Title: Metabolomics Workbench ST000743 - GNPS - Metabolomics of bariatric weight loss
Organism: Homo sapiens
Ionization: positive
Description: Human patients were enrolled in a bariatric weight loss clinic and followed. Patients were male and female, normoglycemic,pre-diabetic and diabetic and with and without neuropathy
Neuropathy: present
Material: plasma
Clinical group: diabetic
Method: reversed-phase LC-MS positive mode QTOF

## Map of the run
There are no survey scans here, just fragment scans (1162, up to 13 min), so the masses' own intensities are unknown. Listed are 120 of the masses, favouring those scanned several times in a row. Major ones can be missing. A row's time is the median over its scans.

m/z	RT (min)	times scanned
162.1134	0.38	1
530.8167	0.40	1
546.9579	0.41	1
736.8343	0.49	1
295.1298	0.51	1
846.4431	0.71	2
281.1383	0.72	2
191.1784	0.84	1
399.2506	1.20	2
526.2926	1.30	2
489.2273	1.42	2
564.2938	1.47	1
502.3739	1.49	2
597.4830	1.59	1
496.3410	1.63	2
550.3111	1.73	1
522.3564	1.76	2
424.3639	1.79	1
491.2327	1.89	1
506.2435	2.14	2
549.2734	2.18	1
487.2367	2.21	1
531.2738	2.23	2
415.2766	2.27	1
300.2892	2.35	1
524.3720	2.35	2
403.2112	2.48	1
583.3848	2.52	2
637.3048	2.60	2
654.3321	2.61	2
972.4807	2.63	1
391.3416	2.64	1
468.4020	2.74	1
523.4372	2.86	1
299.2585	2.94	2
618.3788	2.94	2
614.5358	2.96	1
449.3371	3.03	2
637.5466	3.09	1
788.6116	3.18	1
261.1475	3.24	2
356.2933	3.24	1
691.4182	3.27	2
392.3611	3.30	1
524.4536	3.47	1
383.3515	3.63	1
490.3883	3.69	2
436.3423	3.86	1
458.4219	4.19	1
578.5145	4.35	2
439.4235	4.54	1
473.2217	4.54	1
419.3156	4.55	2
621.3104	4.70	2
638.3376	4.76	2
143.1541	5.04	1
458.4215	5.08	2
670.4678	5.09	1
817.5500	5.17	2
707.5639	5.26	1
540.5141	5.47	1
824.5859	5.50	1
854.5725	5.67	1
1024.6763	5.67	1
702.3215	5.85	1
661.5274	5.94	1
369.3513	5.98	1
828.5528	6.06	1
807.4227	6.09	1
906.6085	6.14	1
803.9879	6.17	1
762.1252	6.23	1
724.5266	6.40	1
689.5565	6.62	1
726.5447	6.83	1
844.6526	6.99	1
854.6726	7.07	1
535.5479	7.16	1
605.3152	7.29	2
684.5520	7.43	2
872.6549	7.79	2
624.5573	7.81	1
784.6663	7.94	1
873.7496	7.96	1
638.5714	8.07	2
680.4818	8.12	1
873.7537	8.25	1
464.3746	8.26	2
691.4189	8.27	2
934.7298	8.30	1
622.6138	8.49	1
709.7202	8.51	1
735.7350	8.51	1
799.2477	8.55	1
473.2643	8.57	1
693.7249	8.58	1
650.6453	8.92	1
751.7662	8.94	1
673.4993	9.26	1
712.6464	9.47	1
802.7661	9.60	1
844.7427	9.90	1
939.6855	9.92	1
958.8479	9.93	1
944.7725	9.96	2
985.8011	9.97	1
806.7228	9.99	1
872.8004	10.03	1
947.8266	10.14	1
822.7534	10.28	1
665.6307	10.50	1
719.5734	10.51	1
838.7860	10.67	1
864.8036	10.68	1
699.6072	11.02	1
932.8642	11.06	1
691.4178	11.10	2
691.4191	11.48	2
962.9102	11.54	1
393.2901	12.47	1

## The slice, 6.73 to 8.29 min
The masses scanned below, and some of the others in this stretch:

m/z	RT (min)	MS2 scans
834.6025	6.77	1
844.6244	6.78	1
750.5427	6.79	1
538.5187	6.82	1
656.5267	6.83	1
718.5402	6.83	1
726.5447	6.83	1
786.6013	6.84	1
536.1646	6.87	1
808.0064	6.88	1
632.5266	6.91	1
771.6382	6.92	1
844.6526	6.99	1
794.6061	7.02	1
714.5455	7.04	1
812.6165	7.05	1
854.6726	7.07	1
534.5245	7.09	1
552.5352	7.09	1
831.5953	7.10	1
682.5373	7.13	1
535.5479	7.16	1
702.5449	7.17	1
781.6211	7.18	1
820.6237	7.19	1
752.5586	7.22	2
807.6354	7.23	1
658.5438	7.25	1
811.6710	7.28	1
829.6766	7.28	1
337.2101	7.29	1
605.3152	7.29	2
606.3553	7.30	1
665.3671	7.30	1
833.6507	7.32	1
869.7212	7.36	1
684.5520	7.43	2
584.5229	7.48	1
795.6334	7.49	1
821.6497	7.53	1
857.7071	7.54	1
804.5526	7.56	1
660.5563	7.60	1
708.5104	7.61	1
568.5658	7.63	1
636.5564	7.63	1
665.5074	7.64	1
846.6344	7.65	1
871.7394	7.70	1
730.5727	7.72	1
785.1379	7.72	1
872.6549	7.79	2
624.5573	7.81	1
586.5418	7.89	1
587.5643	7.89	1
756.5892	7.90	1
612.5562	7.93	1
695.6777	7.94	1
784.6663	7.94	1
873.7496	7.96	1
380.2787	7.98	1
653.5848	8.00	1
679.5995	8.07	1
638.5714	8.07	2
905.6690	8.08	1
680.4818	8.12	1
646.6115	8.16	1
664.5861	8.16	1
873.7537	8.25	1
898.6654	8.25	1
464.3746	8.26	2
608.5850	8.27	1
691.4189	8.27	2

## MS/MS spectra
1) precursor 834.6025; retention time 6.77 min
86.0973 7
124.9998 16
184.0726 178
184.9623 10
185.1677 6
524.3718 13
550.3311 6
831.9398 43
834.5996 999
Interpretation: phosphatidylcholine; PC 40:6; C48H84NO8P; [M+H]+.
Fragment ions: 834.5996 C48H85NO8P+ precursor | 184.0726 C5H15NO4P+ | 124.9998 C2H6O4P+ | 86.0973 C5H12N+

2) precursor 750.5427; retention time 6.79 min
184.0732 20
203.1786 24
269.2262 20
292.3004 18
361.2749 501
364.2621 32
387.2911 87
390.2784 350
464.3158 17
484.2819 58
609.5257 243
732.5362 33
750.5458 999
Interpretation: Ion C43H77NO7P+, likely [M+H]+ of C43H76NO7P; structure open. Confidence 0.99. Likely class: Glycerophospholipids.
Fragment ions: 750.5458 C43H77NO7P+ precursor | 732.5362 C43H75NO6P+ loss of H2O | 609.5257 C41H69O3+ | 484.2819 C25H43NO6P+ | 387.2911 C25H39O3+ | 361.2749 C23H37O3+ | 269.2262 C20H29+ | 203.1786 C15H23+ | 184.0732 C5H15NO4P+

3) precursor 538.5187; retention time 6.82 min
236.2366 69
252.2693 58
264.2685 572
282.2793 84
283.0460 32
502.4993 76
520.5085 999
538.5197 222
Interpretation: Cer 18:1;O2/16:0, C34H67NO3, [M+H]+; ceramide by its class-specific fragments.
Fragment ions: 538.5197 C34H68NO3+ precursor | 520.5085 C34H66NO2+ loss of H2O | 502.4993 C34H64NO+ loss of 2 H2O | 282.2793 C18H36NO+ | 264.2685 C18H34N+ | 252.2693 C17H34N+ | 236.2366 C16H30N+

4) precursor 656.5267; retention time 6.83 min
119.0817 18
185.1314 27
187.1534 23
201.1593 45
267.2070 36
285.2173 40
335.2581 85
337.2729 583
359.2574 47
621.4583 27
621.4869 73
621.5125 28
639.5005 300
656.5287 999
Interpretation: Level 3: DG 18:2_20:5 | C41H66O5 | [M+NH4]+. Double-bond positions are not determined.
Fragment ions: 656.5287 C41H70NO5+ precursor | 639.5005 C41H67O5+ loss of NH3 | 621.4869 C41H65O4+ loss of H2O + NH3 | 359.2574 C23H35O3+ | 337.2729 C21H37O3+ | 335.2581 C21H35O3+ | 185.1314 C14H17+

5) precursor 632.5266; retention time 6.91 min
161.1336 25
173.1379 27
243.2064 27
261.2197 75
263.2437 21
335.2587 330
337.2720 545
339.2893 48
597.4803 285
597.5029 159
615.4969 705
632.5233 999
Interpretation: Ion C39H70NO5+, likely [M+NH4]+ of C39H66O5; structure open. Confidence 0.98.
Fragment ions: 632.5233 C39H70NO5+ precursor | 615.4969 C39H67O5+ loss of NH3 | 339.2893 C21H39O3+ | 337.2720 C21H37O3+ | 335.2587 C21H35O3+ | 261.2197 C18H29O+

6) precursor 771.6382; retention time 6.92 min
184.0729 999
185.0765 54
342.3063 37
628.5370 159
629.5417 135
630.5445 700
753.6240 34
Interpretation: Fragments are those of a sphingomyelin. Mass fits SM 39:2;O2, C44H87N2O6P, as [M+H]+.
Fragment ions: 184.0729 C5H15NO4P+

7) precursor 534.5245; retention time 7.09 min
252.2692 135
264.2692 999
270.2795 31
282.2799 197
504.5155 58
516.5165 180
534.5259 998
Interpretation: The ion is C35H68NO2+. Confidence 1.00. Likely class: Sphingolipids.
Fragment ions: 534.5259 C35H68NO2+ precursor | 516.5165 C35H66NO+ loss of H2O | 504.5155 C34H66NO+ loss of CH2O | 282.2799 C18H36NO+ | 264.2692 C18H34N+ | 252.2692 C17H34N+

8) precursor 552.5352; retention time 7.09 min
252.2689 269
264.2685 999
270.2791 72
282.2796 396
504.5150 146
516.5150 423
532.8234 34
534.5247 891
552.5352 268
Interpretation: Level 3: Cer 18:1;O2/17:0 | C35H69NO3 | [M+H]+.
Fragment ions: 552.5352 C35H70NO3+ precursor | 534.5247 C35H68NO2+ loss of H2O | 516.5150 C35H66NO+ loss of 2 H2O | 504.5150 C34H66NO+ loss of CH4O2 | 282.2796 C18H36NO+ | 270.2791 C17H36NO+ | 264.2685 C18H34N+ | 252.2689 C17H34N+

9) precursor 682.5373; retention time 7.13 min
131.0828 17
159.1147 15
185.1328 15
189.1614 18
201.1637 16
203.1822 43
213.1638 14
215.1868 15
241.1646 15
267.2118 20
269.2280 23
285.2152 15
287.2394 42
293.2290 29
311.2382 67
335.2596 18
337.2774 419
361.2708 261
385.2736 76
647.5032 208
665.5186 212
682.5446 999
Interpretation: The ion is C43H72NO5+. Confidence 1.00. Likely class: Glycerolipids.
Fragment ions: 682.5446 C43H72NO5+ precursor | 647.5032 C43H67O4+ loss of H2O + NH3 | 385.2736 C25H37O3+ | 337.2774 C24H35N+• | 335.2596 C21H35O3+ | 311.2382 C22H31O+ | 269.2280 C20H29+ | 267.2118 C20H27+

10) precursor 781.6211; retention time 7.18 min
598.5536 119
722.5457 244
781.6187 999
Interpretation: Ion C43H87N2NaO6P+, likely [M+Na]+ of C43H87N2O6P; structure open. Confidence 0.90. Likely class: Sphingolipids.
Fragment ions: 781.6187 C43H87N2NaO6P+ precursor | 722.5457 C40H78NNaO6P+ loss of C3H9N

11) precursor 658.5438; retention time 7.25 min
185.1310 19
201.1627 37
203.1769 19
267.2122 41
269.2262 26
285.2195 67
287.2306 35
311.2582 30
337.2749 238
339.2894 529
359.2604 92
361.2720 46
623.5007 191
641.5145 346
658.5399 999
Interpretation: DG 38:6, C41H68O5, [M+NH4]+; diacylglycerol by its class-specific fragments.
Fragment ions: 658.5399 C41H72NO5+ precursor | 641.5145 C41H69O5+ loss of NH3 | 623.5007 C41H67O4+ loss of H2O + NH3 | 361.2720 C23H37O3+ | 339.2894 C21H39O3+ | 337.2749 C21H37O3+ | 311.2582 C19H35O3+ | 285.2195 C20H29O+ | 269.2262 C20H29+ | 267.2122 C20H27+ | 201.1627 C15H21+

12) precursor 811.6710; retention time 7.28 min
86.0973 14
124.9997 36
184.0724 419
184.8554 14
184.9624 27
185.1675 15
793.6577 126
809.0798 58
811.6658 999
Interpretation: Fragments are those of a sphingomyelin. Mass fits SM 42:3;O2, C47H91N2O6P, as [M+H]+.
Fragment ions: 811.6658 C47H92N2O6P+ precursor | 793.6577 C47H90N2O5P+ loss of H2O | 184.0724 C5H15NO4P+ | 124.9997 C2H6O4P+

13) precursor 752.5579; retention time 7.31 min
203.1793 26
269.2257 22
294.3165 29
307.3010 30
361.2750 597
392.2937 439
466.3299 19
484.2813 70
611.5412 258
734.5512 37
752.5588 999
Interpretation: Lipid PE O-38:5 (C43H78NO7P, [M+H]+); chains and positions are not fixed. Confidence 0.99.
Fragment ions: 752.5588 C43H79NO7P+ precursor | 734.5512 C43H77NO6P+ loss of H2O | 611.5412 C41H71O3+ | 484.2813 C25H43NO6P+ | 361.2750 C23H37O3+ | 307.3010 C21H39O+ | 294.3165 C20H40N+ | 203.1793 C15H23+

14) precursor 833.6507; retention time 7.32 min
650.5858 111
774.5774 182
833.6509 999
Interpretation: Appears at about the same time as scan 12, and together they fit one molecule, C47H91N2O6P, as [M+H]+ there and [M+Na]+ here. Lipid SM 42:3;O2 (C47H91N2O6P, [M+Na]+); chains and positions are not fixed. Confidence 1.00.
Fragment ions: 833.6509 C47H91N2NaO6P+ precursor | 774.5774 C44H82NNaO6P+ loss of C3H9N

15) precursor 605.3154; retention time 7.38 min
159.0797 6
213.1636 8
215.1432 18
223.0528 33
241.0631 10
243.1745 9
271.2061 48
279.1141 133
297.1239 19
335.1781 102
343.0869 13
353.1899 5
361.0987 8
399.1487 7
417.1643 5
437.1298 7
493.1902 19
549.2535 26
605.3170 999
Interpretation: Putatively Bis (2,4-di-tert-butylphenyl) pentaerythritol diphosphite (C33H50O6P2, [M+H]+): CC(C)(C)c1ccc(OP2OCC3(CO2)COP(Oc2ccc(C(C)(C)C)cc2C(C)(C)C)OC3)c(C(C)(C)C)c1.
Fragment ions: 605.3170 C33H51O6P2+ precursor | 335.1781 C19H28O3P+ | 279.1141 C15H20O3P+ | 271.2061 C19H27O+ | 243.1745 C17H23O+ | 215.1432 C15H19O+ | 213.1636 C16H21+ | 159.0797 C11H11O+

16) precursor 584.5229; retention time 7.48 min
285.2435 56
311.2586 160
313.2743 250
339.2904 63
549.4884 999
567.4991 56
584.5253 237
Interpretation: DG 32:1, C35H66O5, [M+NH4]+; diacylglycerol by its class-specific fragments.
Fragment ions: 584.5253 C35H70NO5+ precursor | 567.4991 C35H67O5+ loss of NH3 | 549.4884 C35H65O4+ loss of H2O + NH3 | 339.2904 C21H39O3+ | 313.2743 C19H37O3+ | 311.2586 C19H35O3+ | 285.2435 C17H33O3+

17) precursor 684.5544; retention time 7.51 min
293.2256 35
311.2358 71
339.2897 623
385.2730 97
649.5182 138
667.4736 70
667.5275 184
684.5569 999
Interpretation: Ion C43H74NO5+, likely [M+NH4]+ of C43H70O5; structure open. Confidence 0.99. Likely class: Glycerolipids.
Fragment ions: 684.5569 C43H74NO5+ precursor | 667.5275 C43H71O5+ loss of NH3 | 649.5182 C43H69O4+ loss of H2O + NH3 | 385.2730 C25H37O3+ | 339.2897 C21H39O3+ | 311.2358 C22H31O+ | 293.2256 C22H29+

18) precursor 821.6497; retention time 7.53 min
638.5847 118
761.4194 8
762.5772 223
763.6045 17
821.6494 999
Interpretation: Ion C46H91N2NaO6P+, likely [M+Na]+ of C46H91N2O6P; structure open. Confidence 0.99.
Fragment ions: 821.6494 C46H91N2NaO6P+ precursor | 763.6045 C43H85N2NaO5P+ loss of C3H6O | 762.5772 C43H82NNaO6P+ loss of C3H9N

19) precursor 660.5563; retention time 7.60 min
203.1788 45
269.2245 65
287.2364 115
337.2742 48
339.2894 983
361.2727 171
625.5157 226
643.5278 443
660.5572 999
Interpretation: [M+NH4]+ of DG 18:1_20:4, C41H70O5 (rule-based lipid annotation). Chain lengths come from the fragments; sn-positions and double-bond positions are open.
Fragment ions: 660.5572 C41H74NO5+ precursor | 643.5278 C41H71O5+ loss of NH3 | 625.5157 C41H69O4+ loss of H2O + NH3 | 361.2727 C23H37O3+ | 339.2894 C21H39O3+ | 337.2742 C21H37O3+ | 287.2364 C20H31O+ | 269.2245 C20H29+ | 203.1788 C15H23+

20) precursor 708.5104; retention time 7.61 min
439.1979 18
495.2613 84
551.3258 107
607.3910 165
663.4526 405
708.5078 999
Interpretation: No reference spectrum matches. Formula candidates: C37H76NO7P2+, score 0.44; C42H72NNaO4P+, score 0.11. Mass differences fit C2H7N to 663.4526.

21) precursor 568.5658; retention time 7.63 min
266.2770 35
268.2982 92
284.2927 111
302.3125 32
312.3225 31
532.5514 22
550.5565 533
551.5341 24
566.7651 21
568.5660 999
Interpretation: Reads as inorganic or metal-containing ion. Confidence 0.80.

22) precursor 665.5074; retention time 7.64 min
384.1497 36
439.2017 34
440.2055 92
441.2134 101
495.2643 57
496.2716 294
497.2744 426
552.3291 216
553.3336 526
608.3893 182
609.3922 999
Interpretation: Elutes with scan 19, and the two masses fit one molecule, C41H70O5, as [M+NH4]+ there and [M+Na]+ here. The ion is then C41H70NaO5+.

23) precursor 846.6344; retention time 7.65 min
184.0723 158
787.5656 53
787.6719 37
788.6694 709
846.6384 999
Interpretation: Tentative composition C48H90NNaO7P+. This ion alone may not settle the call.

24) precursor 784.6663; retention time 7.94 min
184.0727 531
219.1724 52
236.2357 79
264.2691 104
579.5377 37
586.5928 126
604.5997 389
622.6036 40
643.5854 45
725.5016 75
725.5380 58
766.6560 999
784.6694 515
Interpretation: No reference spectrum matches. No confident formula. Mass differences fit H2O to 766.6560, C6H12O6 to 604.5997.

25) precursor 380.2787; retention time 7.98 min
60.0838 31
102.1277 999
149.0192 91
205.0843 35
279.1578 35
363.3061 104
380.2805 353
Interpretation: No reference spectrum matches. Formula candidates: C22H38NO4+, score 0.37. Small ions: 102.1277 C6H16N+.

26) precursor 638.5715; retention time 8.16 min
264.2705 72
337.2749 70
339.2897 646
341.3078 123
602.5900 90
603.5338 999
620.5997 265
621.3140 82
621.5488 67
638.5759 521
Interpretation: Fragments are those of a diacylglycerol. Mass fits DG 18:1_18:1, C39H72O5, as [M+NH4]+.
Fragment ions: 638.5759 C39H76NO5+ precursor | 621.5488 C39H73O5+ loss of NH3 | 603.5338 C39H71O4+ loss of H2O + NH3 | 341.3078 C24H39N+• | 339.2897 C21H39O3+ | 337.2749 C21H37O3+

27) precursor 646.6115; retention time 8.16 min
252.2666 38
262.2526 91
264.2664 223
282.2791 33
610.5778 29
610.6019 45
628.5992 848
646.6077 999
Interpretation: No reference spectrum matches. Formula candidates: C42H80NO3+, score 0.90. Top candidate: [M+H]+ of C42H79NO3. If C42H80NO3+: assigned ions: 628.5992 C42H78NO2+, 262.2526 C18H32N+. Mass differences fit H2O to 628.5992.

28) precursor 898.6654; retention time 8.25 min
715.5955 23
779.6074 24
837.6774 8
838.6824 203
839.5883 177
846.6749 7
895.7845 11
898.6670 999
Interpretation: Ion C52H94NNaO7P+, likely [M+Na]+ of C52H94NO7P; structure open. Confidence 0.83. Likely class: Glycerophospholipids.
Fragment ions: 898.6670 C52H94NNaO7P+ precursor | 839.5883 C49H85NaO7P+ loss of C3H9N

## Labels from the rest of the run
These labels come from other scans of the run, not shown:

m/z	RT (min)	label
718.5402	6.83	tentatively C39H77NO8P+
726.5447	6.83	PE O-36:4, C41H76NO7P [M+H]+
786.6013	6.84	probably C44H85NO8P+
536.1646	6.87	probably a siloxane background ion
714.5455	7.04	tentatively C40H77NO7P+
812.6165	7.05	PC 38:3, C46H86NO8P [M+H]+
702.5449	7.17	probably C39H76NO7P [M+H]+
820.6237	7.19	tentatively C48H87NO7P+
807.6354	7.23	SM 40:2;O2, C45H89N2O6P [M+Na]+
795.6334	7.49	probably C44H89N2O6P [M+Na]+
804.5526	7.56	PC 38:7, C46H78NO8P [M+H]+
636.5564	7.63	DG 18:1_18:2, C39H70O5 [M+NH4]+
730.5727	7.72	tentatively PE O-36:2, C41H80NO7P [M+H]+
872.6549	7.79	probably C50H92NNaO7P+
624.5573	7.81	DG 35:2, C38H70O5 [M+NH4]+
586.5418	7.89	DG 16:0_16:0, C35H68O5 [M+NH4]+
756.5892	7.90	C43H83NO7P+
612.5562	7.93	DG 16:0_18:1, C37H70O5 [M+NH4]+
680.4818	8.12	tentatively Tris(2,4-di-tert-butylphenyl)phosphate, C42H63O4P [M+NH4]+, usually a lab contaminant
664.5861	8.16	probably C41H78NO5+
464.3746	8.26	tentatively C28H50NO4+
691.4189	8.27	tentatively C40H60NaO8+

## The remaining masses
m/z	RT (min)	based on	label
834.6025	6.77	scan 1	PC 40:6, C48H84NO8P [M+H]+
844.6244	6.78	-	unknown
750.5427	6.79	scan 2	probably C43H76NO7P [M+H]+
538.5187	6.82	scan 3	Cer 18:1;O2/16:0, C34H67NO3 [M+H]+
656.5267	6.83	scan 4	DG 18:2_20:5, C41H66O5 [M+NH4]+
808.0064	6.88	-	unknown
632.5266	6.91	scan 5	probably C39H66O5 [M+NH4]+
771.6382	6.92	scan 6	SM 39:2;O2, C44H87N2O6P [M+H]+
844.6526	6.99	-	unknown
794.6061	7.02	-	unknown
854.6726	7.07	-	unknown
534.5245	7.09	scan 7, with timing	probably [M+H-H2O]+ of the molecule that gives 552.5352 (Cer 18:1;O2/17:0)
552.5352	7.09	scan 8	Cer 18:1;O2/17:0, C35H69NO3 [M+H]+
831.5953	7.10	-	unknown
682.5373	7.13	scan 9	C43H72NO5+
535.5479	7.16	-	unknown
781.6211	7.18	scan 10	probably C43H87N2O6P [M+Na]+
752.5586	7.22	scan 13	PE O-38:5, C43H78NO7P [M+H]+
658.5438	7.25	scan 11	DG 38:6, C41H68O5 [M+NH4]+
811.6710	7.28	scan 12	SM 42:3;O2, C47H91N2O6P [M+H]+
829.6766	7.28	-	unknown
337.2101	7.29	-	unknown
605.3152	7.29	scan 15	putatively Bis (2,4-di-tert-butylphenyl) pentaerythritol diphosphite, C33H50O6P2 [M+H]+, usually a lab contaminant
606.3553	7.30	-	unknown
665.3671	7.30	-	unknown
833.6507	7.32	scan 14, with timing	probably [M+Na]+ of the molecule that gives 811.6710 (SM 42:3;O2)
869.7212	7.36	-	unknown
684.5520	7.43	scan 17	probably C43H70O5 [M+NH4]+
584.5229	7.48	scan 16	DG 32:1, C35H66O5 [M+NH4]+
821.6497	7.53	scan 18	probably C46H91N2O6P [M+Na]+
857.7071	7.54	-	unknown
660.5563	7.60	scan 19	DG 18:1_20:4, C41H70O5 [M+NH4]+
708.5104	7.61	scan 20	unknown
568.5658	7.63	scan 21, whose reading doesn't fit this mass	unknown
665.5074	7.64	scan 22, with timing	probably [M+Na]+ of the molecule that gives 660.5563 (DG 18:1_20:4)
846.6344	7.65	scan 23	tentatively C48H90NNaO7P+
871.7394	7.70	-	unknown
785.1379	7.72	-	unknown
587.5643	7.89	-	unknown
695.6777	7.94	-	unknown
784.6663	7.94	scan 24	unknown
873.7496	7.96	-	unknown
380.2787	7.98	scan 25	unknown
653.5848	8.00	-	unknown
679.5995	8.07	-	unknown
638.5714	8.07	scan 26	DG 18:1_18:1, C39H72O5 [M+NH4]+
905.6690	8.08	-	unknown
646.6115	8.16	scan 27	unknown
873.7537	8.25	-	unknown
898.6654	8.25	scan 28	probably C52H94NO7P [M+Na]+
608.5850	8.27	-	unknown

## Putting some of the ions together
- At 7.09 min, 2 masses probably come from one molecule, Cer 18:1;O2/17:0 (C35H69NO3): 552.5352 [M+H]+ and 534.5245 [M+H-H2O]+.
- At 7.28 min, 2 masses probably come from one molecule, SM 42:3;O2 (C47H91N2O6P): 811.6710 [M+H]+ and 833.6507 [M+Na]+.
- At 7.60 min, 2 masses probably come from one molecule, DG 18:1_20:4 (C41H70O5): 660.5563 [M+NH4]+ and 665.5074 [M+Na]+.